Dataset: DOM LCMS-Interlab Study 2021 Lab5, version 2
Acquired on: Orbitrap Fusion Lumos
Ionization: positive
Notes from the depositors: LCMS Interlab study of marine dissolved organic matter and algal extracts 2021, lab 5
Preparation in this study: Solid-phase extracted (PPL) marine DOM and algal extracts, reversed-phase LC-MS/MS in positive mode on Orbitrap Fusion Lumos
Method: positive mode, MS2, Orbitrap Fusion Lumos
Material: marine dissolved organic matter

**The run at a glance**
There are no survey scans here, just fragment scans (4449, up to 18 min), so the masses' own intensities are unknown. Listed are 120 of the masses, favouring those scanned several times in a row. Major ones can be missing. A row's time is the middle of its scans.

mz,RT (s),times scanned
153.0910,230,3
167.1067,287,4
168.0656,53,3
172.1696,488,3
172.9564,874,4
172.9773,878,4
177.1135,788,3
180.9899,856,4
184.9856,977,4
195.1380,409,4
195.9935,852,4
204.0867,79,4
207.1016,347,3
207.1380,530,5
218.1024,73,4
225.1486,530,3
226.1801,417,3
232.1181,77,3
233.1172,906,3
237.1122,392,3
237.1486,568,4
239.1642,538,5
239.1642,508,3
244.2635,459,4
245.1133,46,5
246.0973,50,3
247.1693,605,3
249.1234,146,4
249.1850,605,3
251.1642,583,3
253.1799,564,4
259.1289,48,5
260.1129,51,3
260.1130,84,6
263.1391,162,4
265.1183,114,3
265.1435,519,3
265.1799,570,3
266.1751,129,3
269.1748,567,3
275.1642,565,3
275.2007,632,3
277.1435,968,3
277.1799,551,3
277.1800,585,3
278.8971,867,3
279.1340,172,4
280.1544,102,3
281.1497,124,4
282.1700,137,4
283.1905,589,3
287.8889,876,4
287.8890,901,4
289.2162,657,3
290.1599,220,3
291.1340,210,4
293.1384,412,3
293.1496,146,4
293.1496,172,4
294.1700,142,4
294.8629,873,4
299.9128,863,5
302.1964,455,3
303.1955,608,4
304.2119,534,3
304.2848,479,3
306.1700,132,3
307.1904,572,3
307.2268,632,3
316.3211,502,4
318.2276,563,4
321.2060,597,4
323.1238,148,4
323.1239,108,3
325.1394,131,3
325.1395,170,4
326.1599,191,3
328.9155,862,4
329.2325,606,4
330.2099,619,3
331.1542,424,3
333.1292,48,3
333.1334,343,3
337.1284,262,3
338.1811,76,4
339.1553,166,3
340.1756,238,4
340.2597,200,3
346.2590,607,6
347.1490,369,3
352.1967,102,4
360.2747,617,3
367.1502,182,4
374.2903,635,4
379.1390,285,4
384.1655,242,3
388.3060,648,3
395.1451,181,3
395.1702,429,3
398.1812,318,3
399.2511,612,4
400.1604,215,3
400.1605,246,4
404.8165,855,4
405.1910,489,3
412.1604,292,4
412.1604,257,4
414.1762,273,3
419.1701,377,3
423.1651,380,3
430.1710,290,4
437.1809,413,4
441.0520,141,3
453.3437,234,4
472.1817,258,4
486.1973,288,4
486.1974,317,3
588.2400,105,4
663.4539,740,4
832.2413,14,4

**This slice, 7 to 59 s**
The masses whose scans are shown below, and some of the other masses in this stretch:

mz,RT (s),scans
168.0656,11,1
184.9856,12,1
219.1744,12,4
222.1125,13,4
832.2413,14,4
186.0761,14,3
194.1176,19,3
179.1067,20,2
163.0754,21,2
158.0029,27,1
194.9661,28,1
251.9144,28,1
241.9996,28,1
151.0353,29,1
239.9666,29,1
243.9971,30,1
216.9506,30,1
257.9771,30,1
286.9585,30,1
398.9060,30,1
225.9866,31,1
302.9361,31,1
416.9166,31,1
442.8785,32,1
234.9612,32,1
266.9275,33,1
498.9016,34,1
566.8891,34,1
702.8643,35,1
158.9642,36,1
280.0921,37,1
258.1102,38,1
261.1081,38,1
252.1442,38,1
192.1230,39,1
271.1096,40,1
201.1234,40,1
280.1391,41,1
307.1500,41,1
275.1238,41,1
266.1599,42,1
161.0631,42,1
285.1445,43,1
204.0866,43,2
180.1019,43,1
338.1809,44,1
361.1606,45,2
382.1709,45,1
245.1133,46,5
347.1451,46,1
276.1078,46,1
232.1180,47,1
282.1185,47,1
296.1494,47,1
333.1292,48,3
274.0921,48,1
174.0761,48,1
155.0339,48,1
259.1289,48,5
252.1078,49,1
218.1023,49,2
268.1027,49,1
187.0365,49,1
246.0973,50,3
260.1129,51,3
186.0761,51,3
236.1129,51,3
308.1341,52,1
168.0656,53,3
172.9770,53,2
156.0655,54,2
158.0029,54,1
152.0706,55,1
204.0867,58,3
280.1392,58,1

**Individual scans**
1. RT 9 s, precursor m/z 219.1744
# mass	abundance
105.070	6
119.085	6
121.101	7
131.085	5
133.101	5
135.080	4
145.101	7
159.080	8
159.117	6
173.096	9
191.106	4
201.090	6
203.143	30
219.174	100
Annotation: Ion formula C15H23O+; adduct and structure open.
Peak formulas, by exact mass:
  m/z 105.070 C8H9+ (C7H14O lost)
  m/z 119.085 C9H11+ (C6H12O lost)
  m/z 121.101 C9H13+ (C6H10O lost)
  m/z 131.085 C10H11+ (C5H12O lost)
  m/z 133.101 C10H13+ (C5H10O lost)
  m/z 135.080 C9H11O+ (C6H12 lost)
  m/z 145.101 C11H13+ (C4H10O lost)
  m/z 159.117 C12H15+ (C3H8O lost)
  m/z 203.143 C14H19O+ (CH4 lost)
  m/z 219.174 C15H23O+ (precursor)

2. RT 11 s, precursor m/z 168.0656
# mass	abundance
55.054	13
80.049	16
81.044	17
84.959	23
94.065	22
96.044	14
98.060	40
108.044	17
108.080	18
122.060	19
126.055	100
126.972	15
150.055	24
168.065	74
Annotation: Ion formula C8H10NO3+; adduct and structure open.
Peak formulas, by exact mass:
  m/z 55.054 C4H7+ (C4H3NO3 lost)
  m/z 80.049 C5H6N+ (C3H4O3 lost)
  m/z 94.065 C6H8N+ (C2H2O3 lost)
  m/z 96.044 C5H6NO+ (C3H4O2 lost)
  m/z 98.060 C5H8NO+ (C3H2O2 lost)
  m/z 108.044 C6H6NO+ (C2H4O2 lost)
  m/z 122.060 C7H8NO+ (CH2O2 lost)
  m/z 126.055 C6H8NO2+ (C2H2O lost)
  m/z 150.055 C8H8NO2+ (H2O lost)
  m/z 168.065 C8H10NO3+ (precursor)

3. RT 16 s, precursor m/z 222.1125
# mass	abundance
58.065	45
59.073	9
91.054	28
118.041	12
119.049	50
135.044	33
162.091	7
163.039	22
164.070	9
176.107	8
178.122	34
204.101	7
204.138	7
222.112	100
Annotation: Ion formula C12H16NO3+; adduct and structure open.
Peak formulas, by exact mass:
  m/z 58.065 C3H8N+ (C9H8O3 lost)
  m/z 91.054 C7H7+ (C5H9NO3 lost)
  m/z 118.041 C8H6O+•
  m/z 119.049 C8H7O+ (C4H9NO2 lost)
  m/z 135.044 C8H7O2+ (C4H9NO lost)
  m/z 162.091 C10H12NO+ (C2H4O2 lost)
  m/z 163.039 C9H7O3+ (C3H9N lost)
  m/z 164.070 C9H10NO2+ (C3H6O lost)
  m/z 176.107 C11H14NO+ (CH2O2 lost)
  m/z 178.122 C11H16NO+ (CO2 lost)
  m/z 204.101 C12H14NO2+ (H2O lost)
  m/z 222.112 C12H16NO3+ (precursor)

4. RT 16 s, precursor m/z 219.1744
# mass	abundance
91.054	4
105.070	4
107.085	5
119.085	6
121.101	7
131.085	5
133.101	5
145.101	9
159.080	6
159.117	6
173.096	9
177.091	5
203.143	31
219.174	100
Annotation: Ion formula C15H23O+; adduct and structure open.
Peak formulas, by exact mass:
  m/z 91.054 C7H7+ (C8H16O lost)
  m/z 105.070 C8H9+ (C7H14O lost)
  m/z 107.085 C8H11+ (C7H12O lost)
  m/z 119.085 C9H11+ (C6H12O lost)
  m/z 121.101 C9H13+ (C6H10O lost)
  m/z 131.085 C10H11+ (C5H12O lost)
  m/z 133.101 C10H13+ (C5H10O lost)
  m/z 145.101 C11H13+ (C4H10O lost)
  m/z 159.117 C12H15+ (C3H8O lost)
  m/z 203.143 C14H19O+ (CH4 lost)
  m/z 219.174 C15H23O+ (precursor)

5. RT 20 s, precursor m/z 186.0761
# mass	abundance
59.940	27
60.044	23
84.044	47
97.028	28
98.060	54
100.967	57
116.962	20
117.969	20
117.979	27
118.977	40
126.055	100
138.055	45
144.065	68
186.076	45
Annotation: Ion formula C8H12NO4+; adduct and structure open.
Peak formulas, by exact mass:
  m/z 60.044 C2H6NO+ (C6H6O3 lost)
  m/z 84.044 C4H6NO+ (C4H6O3 lost)
  m/z 97.028 C5H5O2+ (C3H7NO2 lost)
  m/z 98.060 C5H8NO+ (C3H4O3 lost)
  m/z 126.055 C6H8NO2+ (C2H4O2 lost)
  m/z 138.055 C7H8NO2+ (CH4O2 lost)
  m/z 144.065 C6H10NO3+ (C2H2O lost)
  m/z 186.076 C8H12NO4+ (precursor)

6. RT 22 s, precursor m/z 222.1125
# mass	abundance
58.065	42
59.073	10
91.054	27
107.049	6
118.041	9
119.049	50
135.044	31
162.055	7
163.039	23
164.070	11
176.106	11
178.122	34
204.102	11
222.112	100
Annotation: Ion formula C12H16NO3+; adduct and structure open.
Peak formulas, by exact mass:
  m/z 58.065 C3H8N+ (C9H8O3 lost)
  m/z 91.054 C7H7+ (C5H9NO3 lost)
  m/z 107.049 C7H7O+ (C5H9NO2 lost)
  m/z 118.041 C8H6O+•
  m/z 119.049 C8H7O+ (C4H9NO2 lost)
  m/z 135.044 C8H7O2+ (C4H9NO lost)
  m/z 162.055 C9H8NO2+ (C3H8O lost)
  m/z 163.039 C9H7O3+ (C3H9N lost)
  m/z 164.070 C9H10NO2+ (C3H6O lost)
  m/z 176.106 C11H14NO+ (CH2O2 lost)
  m/z 178.122 C11H16NO+ (CO2 lost)
  m/z 204.102 C12H14NO2+ (H2O lost)
  m/z 222.112 C12H16NO3+ (precursor)

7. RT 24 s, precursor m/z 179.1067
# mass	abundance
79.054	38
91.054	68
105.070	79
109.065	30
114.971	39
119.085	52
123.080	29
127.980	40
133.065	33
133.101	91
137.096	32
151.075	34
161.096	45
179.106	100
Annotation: Ion formula C11H15O2+; adduct and structure open.
Peak formulas, by exact mass:
  m/z 79.054 C6H7+ (C5H8O2 lost)
  m/z 91.054 C7H7+ (C4H8O2 lost)
  m/z 105.070 C8H9+ (C3H6O2 lost)
  m/z 109.065 C7H9O+ (C4H6O lost)
  m/z 119.085 C9H11+ (C2H4O2 lost)
  m/z 123.080 C8H11O+ (C3H4O lost)
  m/z 133.065 C9H9O+ (C2H6O lost)
  m/z 133.101 C10H13+ (CH2O2 lost)
  m/z 137.096 C9H13O+ (C2H2O lost)
  m/z 151.075 C9H11O2+ (C2H4 lost)
  m/z 161.096 C11H13O+ (H2O lost)
  m/z 179.106 C11H15O2+ (precursor)

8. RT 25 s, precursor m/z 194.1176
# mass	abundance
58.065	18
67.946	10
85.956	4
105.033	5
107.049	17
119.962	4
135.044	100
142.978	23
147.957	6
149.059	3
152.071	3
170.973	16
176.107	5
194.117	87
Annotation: Likely formula C11H15NO2 ([M+H]+, ion C11H16NO2+).
Peak formulas, by exact mass:
  m/z 58.065 C3H8N+ (C8H8O2 lost)
  m/z 105.033 C7H5O+ (C4H11NO lost)
  m/z 107.049 C7H7O+ (C4H9NO lost)
  m/z 135.044 C8H7O2+ (C3H9N lost)
  m/z 176.107 C11H14NO+ (H2O lost)
  m/z 194.117 C11H16NO2+ (precursor)

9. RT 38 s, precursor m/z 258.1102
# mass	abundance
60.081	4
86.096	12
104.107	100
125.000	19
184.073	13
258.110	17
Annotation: [M]+, C8H21NO6P, C[N+](C)(C)CCOP(=O)(O)OCC(O)CO, Glycero-3-phosphocholine [level 2]. (Lipids and lipid-like molecules > Glycerophospholipids).
Peak formulas, by exact mass:
  m/z 60.081 C3H10N+ (C5H11O6P lost)
  m/z 86.096 C5H12N+ (C3H9O6P lost)
  m/z 104.107 C5H14NO+ (C3H7O5P lost)
  m/z 125.000 C2H6O4P+ (C6H15NO2 lost)
  m/z 184.073 C5H15NO4P+ (C3H6O2 lost)
  m/z 258.110 C8H21NO6P+ (precursor)

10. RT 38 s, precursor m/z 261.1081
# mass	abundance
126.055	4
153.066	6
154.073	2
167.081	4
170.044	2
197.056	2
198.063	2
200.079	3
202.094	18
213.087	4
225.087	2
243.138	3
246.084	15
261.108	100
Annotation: Likely formula C10H16N2O6 ([M+H]+, ion C10H17N2O6+). Class: Carboxylic acids and derivatives.
Peak formulas, by exact mass:
  m/z 126.055 C6H8NO2+ (C4H9NO4 lost)
  m/z 153.066 C7H9N2O2+ (C3H8O4 lost)
  m/z 154.073 C7H10N2O2+•
  m/z 167.081 C8H11N2O2+ (C2H6O4 lost)
  m/z 170.044 C7H8NO4+ (C3H9NO2 lost)
  m/z 197.056 C8H9N2O4+
  m/z 200.079 C8H12N2O4+•
  m/z 213.087 C9H13N2O4+ (CH4O2 lost)
  m/z 225.087 C10H13N2O4+ (2 H2O lost)
  m/z 246.084 C9H14N2O6+•
  m/z 261.108 C10H17N2O6+ (precursor)
Chance of each structure for C10H16N2O6 [M+H]+:
  COC1=C(N)CC(O)(CO)C(O)C1=NCC(=O)O (in silico), p=0.12
  COC1=C(N)C(O)C(O)(CO)CC1=NCC(=O)O (in silico), p=0.07
  none of these, p=0.81

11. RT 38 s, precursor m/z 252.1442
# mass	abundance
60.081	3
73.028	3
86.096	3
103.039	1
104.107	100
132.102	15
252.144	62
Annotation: Ion formula probably C10H22NO6+.
Peak formulas, by exact mass:
  m/z 104.107 C5H14NO+ (C5H8O5 lost)
  m/z 132.102 C6H14NO2+ (C4H8O4 lost)
  m/z 252.144 C10H22NO6+ (precursor)

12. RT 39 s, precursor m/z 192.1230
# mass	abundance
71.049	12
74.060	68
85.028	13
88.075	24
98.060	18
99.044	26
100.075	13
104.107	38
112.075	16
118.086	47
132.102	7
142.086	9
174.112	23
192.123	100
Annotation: Ion formula C8H18NO4+; adduct and structure open.
Peak formulas, by exact mass:
  m/z 71.049 C4H7O+ (C4H11NO3 lost)
  m/z 74.060 C3H8NO+ (C5H10O3 lost)
  m/z 85.028 C4H5O2+
  m/z 88.075 C4H10NO+ (C4H8O3 lost)
  m/z 98.060 C5H8NO+
  m/z 99.044 C5H7O2+
  m/z 100.075 C5H10NO+ (C3H8O3 lost)
  m/z 104.107 C5H14NO+ (C3H4O3 lost)
  m/z 112.075 C6H10NO+
  m/z 118.086 C5H12NO2+ (C3H6O2 lost)
  m/z 132.102 C6H14NO2+ (C2H4O2 lost)
  m/z 142.086 C7H12NO2+
  m/z 174.112 C8H16NO3+ (H2O lost)
  m/z 192.123 C8H18NO4+ (precursor)

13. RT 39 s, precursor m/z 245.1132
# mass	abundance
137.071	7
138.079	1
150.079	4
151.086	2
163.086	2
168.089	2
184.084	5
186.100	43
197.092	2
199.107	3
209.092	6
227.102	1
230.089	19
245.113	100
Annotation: Ion formula C10H17N2O5+; adduct and structure open. Class: Carboxylic acids and derivatives.
Peak formulas, by exact mass:
  m/z 137.071 C7H9N2O+ (C3H8O4 lost)
  m/z 151.086 C8H11N2O+ (C2H6O4 lost)
  m/z 184.084 C8H12N2O3+•
  m/z 197.092 C9H13N2O3+ (CH4O2 lost)
  m/z 199.107 C9H15N2O3+ (CH2O2 lost)
  m/z 209.092 C10H13N2O3+ (2 H2O lost)
  m/z 230.089 C9H14N2O5+•
  m/z 245.113 C10H17N2O5+ (precursor)

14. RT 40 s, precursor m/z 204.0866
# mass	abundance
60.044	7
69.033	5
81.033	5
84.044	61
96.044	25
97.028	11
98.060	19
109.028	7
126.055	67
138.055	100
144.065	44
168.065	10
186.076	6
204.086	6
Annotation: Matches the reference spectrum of N-acetylglucosamine. Formula C8H15NO6, ion [M+H-H2O]+, structure CC(=O)NC1C(O)OC(CO)C(O)C1O. The spectrum does not separate it from N-Acetyl-D-Mannosamine (CC(=O)NC(C=O)C(O)C(O)C(O)CO). Belongs to Organooxygen compounds.
Peak formulas, by exact mass:
  m/z 60.044 C2H6NO+ (C6H8O4 lost)
  m/z 69.033 C4H5O+ (C4H9NO4 lost)
  m/z 81.033 C5H5O+ (C3H9NO4 lost)
  m/z 84.044 C4H6NO+ (C4H8O4 lost)
  m/z 96.044 C5H6NO+ (C3H8O4 lost)
  m/z 97.028 C5H5O2+ (C3H9NO3 lost)
  m/z 98.060 C5H8NO+ (C3H6O4 lost)
  m/z 109.028 C6H5O2+
  m/z 126.055 C6H8NO2+ (C2H6O3 lost)
  m/z 138.055 C7H8NO2+
  m/z 144.065 C6H10NO3+ (C2H4O2 lost)
  m/z 168.065 C8H10NO3+ (2 H2O lost)
  m/z 186.076 C8H12NO4+ (H2O lost)
  m/z 204.086 C8H14NO5+ (precursor)

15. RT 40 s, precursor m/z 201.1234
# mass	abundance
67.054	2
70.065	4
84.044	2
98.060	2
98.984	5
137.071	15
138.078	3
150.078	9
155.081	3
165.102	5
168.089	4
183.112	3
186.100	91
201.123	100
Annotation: Ion formula C9H17N2O3+; adduct and structure open.
Peak formulas, by exact mass:
  m/z 137.071 C7H9N2O+
  m/z 165.102 C9H13N2O+ (2 H2O lost)
  m/z 201.123 C9H17N2O3+ (precursor)

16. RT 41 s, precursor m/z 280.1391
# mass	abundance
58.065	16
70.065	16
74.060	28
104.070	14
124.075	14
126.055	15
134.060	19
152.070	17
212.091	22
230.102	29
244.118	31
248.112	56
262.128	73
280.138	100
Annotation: Likely formula C11H21NO7 ([M+H]+, ion C11H22NO7+).
Peak formulas, by exact mass:
  m/z 58.065 C3H8N+
  m/z 70.065 C4H8N+
  m/z 74.060 C3H8NO+
  m/z 104.070 C4H10NO2+ (C7H12O5 lost)
  m/z 124.075 C7H10NO+
  m/z 126.055 C6H8NO2+
  m/z 134.060 C8H8NO+
  m/z 152.070 C8H10NO2+
  m/z 212.091 C10H14NO4+
  m/z 230.102 C10H16NO5+
  m/z 244.118 C11H18NO5+ (2 H2O lost)
  m/z 248.112 C10H18NO6+ (CH4O lost)
  m/z 262.128 C11H20NO6+ (H2O lost)
  m/z 280.138 C11H22NO7+ (precursor)

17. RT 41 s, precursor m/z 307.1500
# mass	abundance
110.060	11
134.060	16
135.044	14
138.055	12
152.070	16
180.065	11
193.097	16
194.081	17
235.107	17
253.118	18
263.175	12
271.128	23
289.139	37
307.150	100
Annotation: Likely formula C12H22N2O7 ([M+H]+, ion C12H23N2O7+).
Peak formulas, by exact mass:
  m/z 110.060 C6H8NO+ (C6H15NO6 lost)
  m/z 134.060 C8H8NO+
  m/z 135.044 C8H7O2+
  m/z 138.055 C7H8NO2+
  m/z 152.070 C8H10NO2+
  m/z 180.065 C9H10NO3+
  m/z 193.097 C10H13N2O2+
  m/z 194.081 C10H12NO3+
  m/z 235.107 C12H15N2O3+
  m/z 253.118 C12H17N2O4+ (3 H2O lost)
  m/z 271.128 C12H19N2O5+ (2 H2O lost)
  m/z 289.139 C12H21N2O6+ (H2O lost)
  m/z 307.150 C12H23N2O7+ (precursor)

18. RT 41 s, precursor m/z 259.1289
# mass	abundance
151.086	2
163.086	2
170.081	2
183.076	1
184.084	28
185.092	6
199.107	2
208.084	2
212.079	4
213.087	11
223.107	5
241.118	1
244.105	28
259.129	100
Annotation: Likely formula C11H18N2O5 ([M+H]+, ion C11H19N2O5+).
Peak formulas, by exact mass:
  m/z 151.086 C8H11N2O+ (C3H8O4 lost)
  m/z 163.086 C9H11N2O+
  m/z 170.081 C8H12NO3+ (C3H7NO2 lost)
  m/z 183.076 C8H11N2O3+ (C3H8O2 lost)
  m/z 184.084 C8H12N2O3+•
  m/z 185.092 C8H13N2O3+ (C3H6O2 lost)
  m/z 199.107 C9H15N2O3+ (C2H4O2 lost)
  m/z 212.079 C9H12N2O4+•
  m/z 213.087 C9H13N2O4+ (C2H6O lost)
  m/z 223.107 C11H15N2O3+ (2 H2O lost)
  m/z 241.118 C11H17N2O4+ (H2O lost)
  m/z 244.105 C10H16N2O5+•
  m/z 259.129 C11H19N2O5+ (precursor)
Chance of each structure for C11H18N2O5 [M+H]+:
  aplysiapalythine C, CN=C1CC(O)(CO)CC(NCC(=O)O)=C1OC, p=0.29
  COC1=C(NC=C(O)CO)CC(O)(CO)CC1=N (in silico), p=0.06
  none of these, p=0.65

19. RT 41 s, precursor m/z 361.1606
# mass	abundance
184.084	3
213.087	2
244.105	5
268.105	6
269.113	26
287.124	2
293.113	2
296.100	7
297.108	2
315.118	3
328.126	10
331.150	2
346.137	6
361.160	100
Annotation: Likely formula C15H24N2O8 ([M+H]+, ion C15H25N2O8+). Class: Carboxylic acids and derivatives.
Peak formulas, by exact mass:
  m/z 184.084 C8H12N2O3+•
  m/z 213.087 C9H13N2O4+ (C6H12O4 lost)
  m/z 244.105 C10H16N2O5+•
  m/z 268.105 C12H16N2O5+•
  m/z 269.113 C12H17N2O5+ (C3H8O3 lost)
  m/z 287.124 C12H19N2O6+ (C3H6O2 lost)
  m/z 293.113 C14H17N2O5+
  m/z 296.100 C13H16N2O6+•
  m/z 297.108 C13H17N2O6+
  m/z 315.118 C13H19N2O7+ (C2H6O lost)
  m/z 328.126 C14H20N2O7+•
  m/z 331.150 C14H23N2O7+ (CH2O lost)
  m/z 346.137 C14H22N2O8+•
  m/z 361.160 C15H25N2O8+ (precursor)

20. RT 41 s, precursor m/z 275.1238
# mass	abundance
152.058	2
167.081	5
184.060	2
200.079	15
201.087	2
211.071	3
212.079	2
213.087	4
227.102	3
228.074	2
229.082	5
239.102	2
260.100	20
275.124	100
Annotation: Likely formula C11H18N2O6 ([M+H]+, ion C11H19N2O6+).
Peak formulas, by exact mass:
  m/z 152.058 C7H8N2O2+•
  m/z 167.081 C8H11N2O2+ (C3H8O4 lost)
  m/z 184.060 C8H10NO4+ (C3H9NO2 lost)
  m/z 200.079 C8H12N2O4+•
  m/z 201.087 C8H13N2O4+ (C3H6O2 lost)
  m/z 211.071 C9H11N2O4+
  m/z 213.087 C9H13N2O4+ (C2H6O2 lost)
  m/z 227.102 C10H15N2O4+ (CH4O2 lost)
  m/z 228.074 C9H12N2O5+•
  m/z 229.082 C9H13N2O5+ (C2H6O lost)
  m/z 239.102 C11H15N2O4+ (2 H2O lost)
  m/z 260.100 C10H16N2O6+•
  m/z 275.124 C11H19N2O6+ (precursor)

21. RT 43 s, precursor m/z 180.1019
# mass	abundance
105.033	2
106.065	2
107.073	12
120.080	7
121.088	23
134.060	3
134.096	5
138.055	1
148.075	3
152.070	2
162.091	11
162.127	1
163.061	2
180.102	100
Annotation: Likely formula C10H13NO2 ([M+H]+, ion C10H14NO2+). Class: Pyridines and derivatives.
Peak formulas, by exact mass:
  m/z 105.033 C7H5O+ (C3H9NO lost)
  m/z 106.065 C7H8N+ (C3H6O2 lost)
  m/z 107.073 C7H9N+•
  m/z 120.080 C8H10N+ (C2H4O2 lost)
  m/z 121.088 C8H11N+•
  m/z 134.060 C8H8NO+ (C2H6O lost)
  m/z 134.096 C9H12N+ (CH2O2 lost)
  m/z 138.055 C7H8NO2+ (C3H6 lost)
  m/z 148.075 C9H10NO+ (CH4O lost)
  m/z 152.070 C8H10NO2+ (C2H4 lost)
  m/z 162.091 C10H12NO+ (H2O lost)
  m/z 180.102 C10H14NO2+ (precursor)

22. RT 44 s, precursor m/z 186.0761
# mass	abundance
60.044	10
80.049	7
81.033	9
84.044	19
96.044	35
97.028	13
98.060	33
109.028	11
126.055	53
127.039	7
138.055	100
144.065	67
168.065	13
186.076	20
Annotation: Ion formula C8H12NO4+; adduct and structure open. Class: Organooxygen compounds. Possibly formed in the source.
Peak formulas, by exact mass:
  m/z 60.044 C2H6NO+ (C6H6O3 lost)
  m/z 80.049 C5H6N+ (C3H6O4 lost)
  m/z 81.033 C5H5O+ (C3H7NO3 lost)
  m/z 84.044 C4H6NO+ (C4H6O3 lost)
  m/z 96.044 C5H6NO+ (C3H6O3 lost)
  m/z 97.028 C5H5O2+ (C3H7NO2 lost)
  m/z 98.060 C5H8NO+ (C3H4O3 lost)
  m/z 109.028 C6H5O2+ (C2H7NO2 lost)
  m/z 126.055 C6H8NO2+ (C2H4O2 lost)
  m/z 127.039 C6H7O3+ (C2H5NO lost)
  m/z 138.055 C7H8NO2+ (CH4O2 lost)
  m/z 144.065 C6H10NO3+ (C2H2O lost)
  m/z 168.065 C8H10NO3+ (H2O lost)
  m/z 186.076 C8H12NO4+ (precursor)

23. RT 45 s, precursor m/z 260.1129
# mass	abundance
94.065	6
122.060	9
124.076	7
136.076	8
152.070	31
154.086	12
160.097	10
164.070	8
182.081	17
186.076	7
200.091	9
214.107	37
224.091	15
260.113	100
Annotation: Ion formula C11H18NO6+; adduct and structure open. Class: Carboxylic acids and derivatives.
Peak formulas, by exact mass:
  m/z 94.065 C6H8N+ (C5H10O6 lost)
  m/z 122.060 C7H8NO+ (C4H10O5 lost)
  m/z 124.076 C7H10NO+ (C4H8O5 lost)
  m/z 136.076 C8H10NO+ (C3H8O5 lost)
  m/z 152.070 C8H10NO2+ (C3H8O4 lost)
  m/z 154.086 C8H12NO2+ (C3H6O4 lost)
  m/z 160.097 C7H14NO3+ (C4H4O3 lost)
  m/z 164.070 C9H10NO2+
  m/z 182.081 C9H12NO3+ (C2H6O3 lost)
  m/z 186.076 C8H12NO4+ (C3H6O2 lost)
  m/z 200.091 C9H14NO4+ (C2H4O2 lost)
  m/z 214.107 C10H16NO4+ (CH2O2 lost)
  m/z 224.091 C11H14NO4+ (2 H2O lost)
  m/z 260.113 C11H18NO6+ (precursor)

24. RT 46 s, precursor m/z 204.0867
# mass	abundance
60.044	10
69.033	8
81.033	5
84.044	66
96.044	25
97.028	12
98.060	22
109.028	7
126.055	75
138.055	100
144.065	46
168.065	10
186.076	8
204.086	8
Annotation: Ion formula C8H14NO5+; adduct and structure open. Class: Organooxygen compounds. Possibly formed in the source.
Peak formulas, by exact mass:
  m/z 60.044 C2H6NO+ (C6H8O4 lost)
  m/z 69.033 C4H5O+ (C4H9NO4 lost)
  m/z 81.033 C5H5O+ (C3H9NO4 lost)
  m/z 84.044 C4H6NO+ (C4H8O4 lost)
  m/z 96.044 C5H6NO+ (C3H8O4 lost)
  m/z 97.028 C5H5O2+ (C3H9NO3 lost)
  m/z 98.060 C5H8NO+ (C3H6O4 lost)
  m/z 109.028 C6H5O2+
  m/z 126.055 C6H8NO2+ (C2H6O3 lost)
  m/z 138.055 C7H8NO2+
  m/z 144.065 C6H10NO3+ (C2H4O2 lost)
  m/z 168.065 C8H10NO3+ (2 H2O lost)
  m/z 186.076 C8H12NO4+ (H2O lost)
  m/z 204.086 C8H14NO5+ (precursor)

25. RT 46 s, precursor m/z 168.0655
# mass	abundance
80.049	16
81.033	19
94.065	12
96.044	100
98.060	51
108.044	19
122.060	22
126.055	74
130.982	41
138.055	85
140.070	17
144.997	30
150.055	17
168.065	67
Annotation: Ion formula C8H10NO3+; adduct and structure open. Possibly formed in the source.
Peak formulas, by exact mass:
  m/z 80.049 C5H6N+ (C3H4O3 lost)
  m/z 81.033 C5H5O+ (C3H5NO2 lost)
  m/z 94.065 C6H8N+ (C2H2O3 lost)
  m/z 96.044 C5H6NO+ (C3H4O2 lost)
  m/z 98.060 C5H8NO+ (C3H2O2 lost)
  m/z 108.044 C6H6NO+ (C2H4O2 lost)
  m/z 122.060 C7H8NO+ (CH2O2 lost)
  m/z 126.055 C6H8NO2+ (C2H2O lost)
  m/z 138.055 C7H8NO2+ (CH2O lost)
  m/z 140.070 C7H10NO2+ (CO lost)
  m/z 150.055 C8H8NO2+ (H2O lost)
  m/z 168.065 C8H10NO3+ (precursor)

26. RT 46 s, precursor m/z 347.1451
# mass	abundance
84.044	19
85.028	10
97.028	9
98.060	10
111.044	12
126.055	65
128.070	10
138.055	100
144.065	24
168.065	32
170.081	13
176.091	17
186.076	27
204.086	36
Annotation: Ion formula C14H23N2O8+; adduct and structure open.
Peak formulas, by exact mass:
  m/z 84.044 C4H6NO+
  m/z 85.028 C4H5O2+
  m/z 97.028 C5H5O2+
  m/z 98.060 C5H8NO+
  m/z 111.044 C6H7O2+
  m/z 126.055 C6H8NO2+
  m/z 128.070 C6H10NO2+
  m/z 138.055 C7H8NO2+
  m/z 144.065 C6H10NO3+
  m/z 168.065 C8H10NO3+ (C6H13NO5 lost)
  m/z 170.081 C8H12NO3+ (C6H11NO5 lost)
  m/z 176.091 C7H14NO4+ (C7H9NO4 lost)
  m/z 186.076 C8H12NO4+ (C6H11NO4 lost)
  m/z 204.086 C8H14NO5+ (C6H9NO3 lost)

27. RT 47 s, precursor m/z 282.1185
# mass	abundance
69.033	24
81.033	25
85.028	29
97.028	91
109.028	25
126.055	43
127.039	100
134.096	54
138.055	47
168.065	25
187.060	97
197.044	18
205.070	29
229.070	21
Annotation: Ion formula C10H20NO8+; adduct and structure open.
Peak formulas, by exact mass:
  m/z 69.033 C4H5O+
  m/z 81.033 C5H5O+
  m/z 85.028 C4H5O2+ (C6H15NO6 lost)
  m/z 97.028 C5H5O2+
  m/z 109.028 C6H5O2+
  m/z 127.039 C6H7O3+
  m/z 168.065 C8H10NO3+
  m/z 187.060 C8H11O5+
  m/z 197.044 C9H9O5+
  m/z 205.070 C8H13O6+ (C2H7NO2 lost)
  m/z 229.070 C10H13O6+ (2 H2O + NH3 lost)

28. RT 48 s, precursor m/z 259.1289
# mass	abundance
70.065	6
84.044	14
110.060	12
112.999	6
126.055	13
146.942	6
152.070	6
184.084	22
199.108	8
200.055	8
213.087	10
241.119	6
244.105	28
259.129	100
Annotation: Likely formula C11H18N2O5 ([M+H]+, ion C11H19N2O5+). Class: Carboxylic acids and derivatives.
Peak formulas, by exact mass:
  m/z 70.065 C4H8N+ (C7H11NO5 lost)
  m/z 84.044 C4H6NO+ (C7H13NO4 lost)
  m/z 110.060 C6H8NO+ (C5H11NO4 lost)
  m/z 126.055 C6H8NO2+ (C5H11NO3 lost)
  m/z 152.070 C8H10NO2+ (C3H9NO3 lost)
  m/z 184.084 C8H12N2O3+•
  m/z 199.108 C9H15N2O3+ (C2H4O2 lost)
  m/z 200.055 C8H10NO5+ (C3H9N lost)
  m/z 213.087 C9H13N2O4+ (C2H6O lost)
  m/z 244.105 C10H16N2O5+•
  m/z 259.129 C11H19N2O5+ (precursor)

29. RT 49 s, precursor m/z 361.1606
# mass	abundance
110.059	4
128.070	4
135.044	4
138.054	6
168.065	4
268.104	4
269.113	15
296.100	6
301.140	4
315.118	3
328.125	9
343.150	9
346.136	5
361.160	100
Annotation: Ion formula probably C15H25N2O8+.
Peak formulas, by exact mass:
  m/z 110.059 C6H8NO+
  m/z 128.070 C6H10NO2+
  m/z 135.044 C8H7O2+
  m/z 138.054 C7H8NO2+
  m/z 168.065 C8H10NO3+ (C7H15NO5 lost)
  m/z 268.104 C12H16N2O5+•
  m/z 269.113 C12H17N2O5+ (C3H8O3 lost)
  m/z 296.100 C13H16N2O6+•
  m/z 315.118 C13H19N2O7+ (C2H6O lost)
  m/z 328.125 C14H20N2O7+•
  m/z 343.150 C15H23N2O7+ (H2O lost)
  m/z 346.136 C14H22N2O8+•
  m/z 361.160 C15H25N2O8+ (precursor)

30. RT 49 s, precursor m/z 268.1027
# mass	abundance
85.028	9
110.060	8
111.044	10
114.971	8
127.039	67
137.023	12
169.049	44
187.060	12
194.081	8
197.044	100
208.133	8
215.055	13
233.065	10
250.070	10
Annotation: Likely formula C9H14O8 ([M+NH4]+, ion C9H18NO8+).
Peak formulas, by exact mass:
  m/z 85.028 C4H5O2+ (C5H13NO6 lost)
  m/z 111.044 C6H7O2+
  m/z 127.039 C6H7O3+
  m/z 137.023 C7H5O3+
  m/z 169.049 C8H9O4+
  m/z 187.060 C8H11O5+
  m/z 197.044 C9H9O5+
  m/z 215.055 C9H11O6+ (2 H2O + NH3 lost)
  m/z 233.065 C9H13O7+ (H2O + NH3 lost)

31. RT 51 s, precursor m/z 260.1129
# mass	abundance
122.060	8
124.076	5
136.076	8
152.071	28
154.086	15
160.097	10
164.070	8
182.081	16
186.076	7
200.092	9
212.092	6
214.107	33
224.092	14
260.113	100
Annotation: Ion formula C11H18NO6+; adduct and structure open. Class: Carboxylic acids and derivatives.
Peak formulas, by exact mass:
  m/z 122.060 C7H8NO+ (C4H10O5 lost)
  m/z 124.076 C7H10NO+ (C4H8O5 lost)
  m/z 136.076 C8H10NO+ (C3H8O5 lost)
  m/z 152.071 C8H10NO2+ (C3H8O4 lost)
  m/z 154.086 C8H12NO2+ (C3H6O4 lost)
  m/z 160.097 C7H14NO3+ (C4H4O3 lost)
  m/z 164.070 C9H10NO2+
  m/z 182.081 C9H12NO3+ (C2H6O3 lost)
  m/z 186.076 C8H12NO4+ (C3H6O2 lost)
  m/z 200.092 C9H14NO4+ (C2H4O2 lost)
  m/z 212.092 C10H14NO4+ (CH4O2 lost)
  m/z 214.107 C10H16NO4+ (CH2O2 lost)
  m/z 224.092 C11H14NO4+ (2 H2O lost)
  m/z 260.113 C11H18NO6+ (precursor)

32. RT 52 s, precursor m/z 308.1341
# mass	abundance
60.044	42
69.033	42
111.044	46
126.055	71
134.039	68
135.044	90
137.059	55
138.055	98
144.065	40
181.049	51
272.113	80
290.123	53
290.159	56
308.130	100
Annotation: Likely formula C12H21NO8 ([M+H]+, ion C12H22NO8+). Class: Organooxygen compounds.
Peak formulas, by exact mass:
  m/z 60.044 C2H6NO+
  m/z 69.033 C4H5O+
  m/z 111.044 C6H7O2+ (C6H15NO6 lost)
  m/z 126.055 C6H8NO2+ (C6H14O6 lost)
  m/z 135.044 C8H7O2+
  m/z 137.059 C8H9O2+
  m/z 138.055 C7H8NO2+
  m/z 144.065 C6H10NO3+ (C6H12O5 lost)
  m/z 181.049 C9H9O4+
  m/z 272.113 C12H18NO6+ (2 H2O lost)
  m/z 290.123 C12H20NO7+ (H2O lost)

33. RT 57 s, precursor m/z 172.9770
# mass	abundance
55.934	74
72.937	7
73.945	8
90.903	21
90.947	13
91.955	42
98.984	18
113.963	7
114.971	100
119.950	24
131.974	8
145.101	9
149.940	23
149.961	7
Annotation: Reads as inorganic or metal-containing ion.

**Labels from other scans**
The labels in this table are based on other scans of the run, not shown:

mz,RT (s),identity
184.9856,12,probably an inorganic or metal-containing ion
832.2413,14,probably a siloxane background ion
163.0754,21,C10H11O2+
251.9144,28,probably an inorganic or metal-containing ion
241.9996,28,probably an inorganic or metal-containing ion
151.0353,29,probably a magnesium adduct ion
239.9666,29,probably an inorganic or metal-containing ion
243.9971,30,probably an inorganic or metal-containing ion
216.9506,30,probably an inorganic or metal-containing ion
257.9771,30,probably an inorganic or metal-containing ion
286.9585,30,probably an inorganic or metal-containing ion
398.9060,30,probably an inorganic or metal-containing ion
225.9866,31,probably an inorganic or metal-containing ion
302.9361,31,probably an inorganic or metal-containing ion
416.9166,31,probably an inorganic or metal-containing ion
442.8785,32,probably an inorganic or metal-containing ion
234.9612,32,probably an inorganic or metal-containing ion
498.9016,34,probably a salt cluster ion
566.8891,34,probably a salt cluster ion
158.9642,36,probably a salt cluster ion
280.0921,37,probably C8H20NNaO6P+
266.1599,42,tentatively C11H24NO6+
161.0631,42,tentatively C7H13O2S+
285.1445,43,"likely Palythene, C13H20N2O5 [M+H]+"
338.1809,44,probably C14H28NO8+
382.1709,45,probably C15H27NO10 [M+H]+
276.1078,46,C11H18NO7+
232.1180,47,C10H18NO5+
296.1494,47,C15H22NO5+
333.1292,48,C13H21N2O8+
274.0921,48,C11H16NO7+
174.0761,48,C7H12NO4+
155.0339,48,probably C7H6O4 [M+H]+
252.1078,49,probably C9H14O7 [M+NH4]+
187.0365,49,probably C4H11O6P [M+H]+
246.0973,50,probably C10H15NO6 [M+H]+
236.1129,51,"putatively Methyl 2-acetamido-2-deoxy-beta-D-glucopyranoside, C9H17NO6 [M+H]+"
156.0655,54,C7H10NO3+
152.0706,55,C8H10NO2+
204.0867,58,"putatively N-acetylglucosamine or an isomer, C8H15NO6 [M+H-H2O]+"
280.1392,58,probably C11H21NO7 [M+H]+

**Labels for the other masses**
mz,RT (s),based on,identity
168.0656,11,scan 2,C8H10NO3+
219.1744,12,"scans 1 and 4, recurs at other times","C15H23O+ (perhaps background, or a peak's tail)"
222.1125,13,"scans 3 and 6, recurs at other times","C12H16NO3+ (perhaps background, or a peak's tail)"
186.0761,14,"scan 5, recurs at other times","C8H12NO4+ (perhaps background, or a peak's tail)"
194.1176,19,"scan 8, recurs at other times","probably C11H15NO2 [M+H]+ (perhaps background, or a peak's tail)"
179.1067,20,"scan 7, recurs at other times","C11H15O2+ (perhaps background, or a peak's tail)"
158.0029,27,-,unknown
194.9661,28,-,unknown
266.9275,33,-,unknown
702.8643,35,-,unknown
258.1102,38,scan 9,"putatively Glycero-3-phosphocholine, C8H21NO6P [M]+"
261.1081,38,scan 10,probably C10H16N2O6 [M+H]+
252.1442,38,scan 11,tentatively C10H22NO6+
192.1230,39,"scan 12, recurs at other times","C8H18NO4+ (perhaps background, or a peak's tail)"
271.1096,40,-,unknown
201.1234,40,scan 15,C9H17N2O3+
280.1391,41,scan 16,probably C11H21NO7 [M+H]+
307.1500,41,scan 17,probably C12H22N2O7 [M+H]+
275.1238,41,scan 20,probably C11H18N2O6 [M+H]+
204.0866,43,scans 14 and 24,"putatively N-acetylglucosamine or an isomer, C8H15NO6 [M+H-H2O]+"
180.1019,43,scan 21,probably C10H13NO2 [M+H]+
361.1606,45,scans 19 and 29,probably C15H24N2O8 [M+H]+
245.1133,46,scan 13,C10H17N2O5+
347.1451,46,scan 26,C14H23N2O8+
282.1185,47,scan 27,C10H20NO8+
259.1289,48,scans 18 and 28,probably C11H18N2O5 [M+H]+
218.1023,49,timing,probably [M+H-H2O]+ of the molecule that gives 236.1129 (C9H17NO6)
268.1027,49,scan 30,probably C9H14O8 [M+NH4]+
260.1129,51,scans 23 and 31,C11H18NO6+
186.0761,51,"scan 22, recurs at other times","C8H12NO4+ (perhaps background, or a peak's tail)"
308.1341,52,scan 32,probably C12H21NO8 [M+H]+
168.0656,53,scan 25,C8H10NO3+
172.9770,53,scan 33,probably an inorganic or metal-containing ion
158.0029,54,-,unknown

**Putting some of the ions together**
- At 51 s, 2 masses probably come from one molecule, putatively Methyl 2-acetamido-2-deoxy-beta-D-glucopyranoside (C9H17NO6): 236.1129 [M+H]+ and 218.1023 [M+H-H2O]+.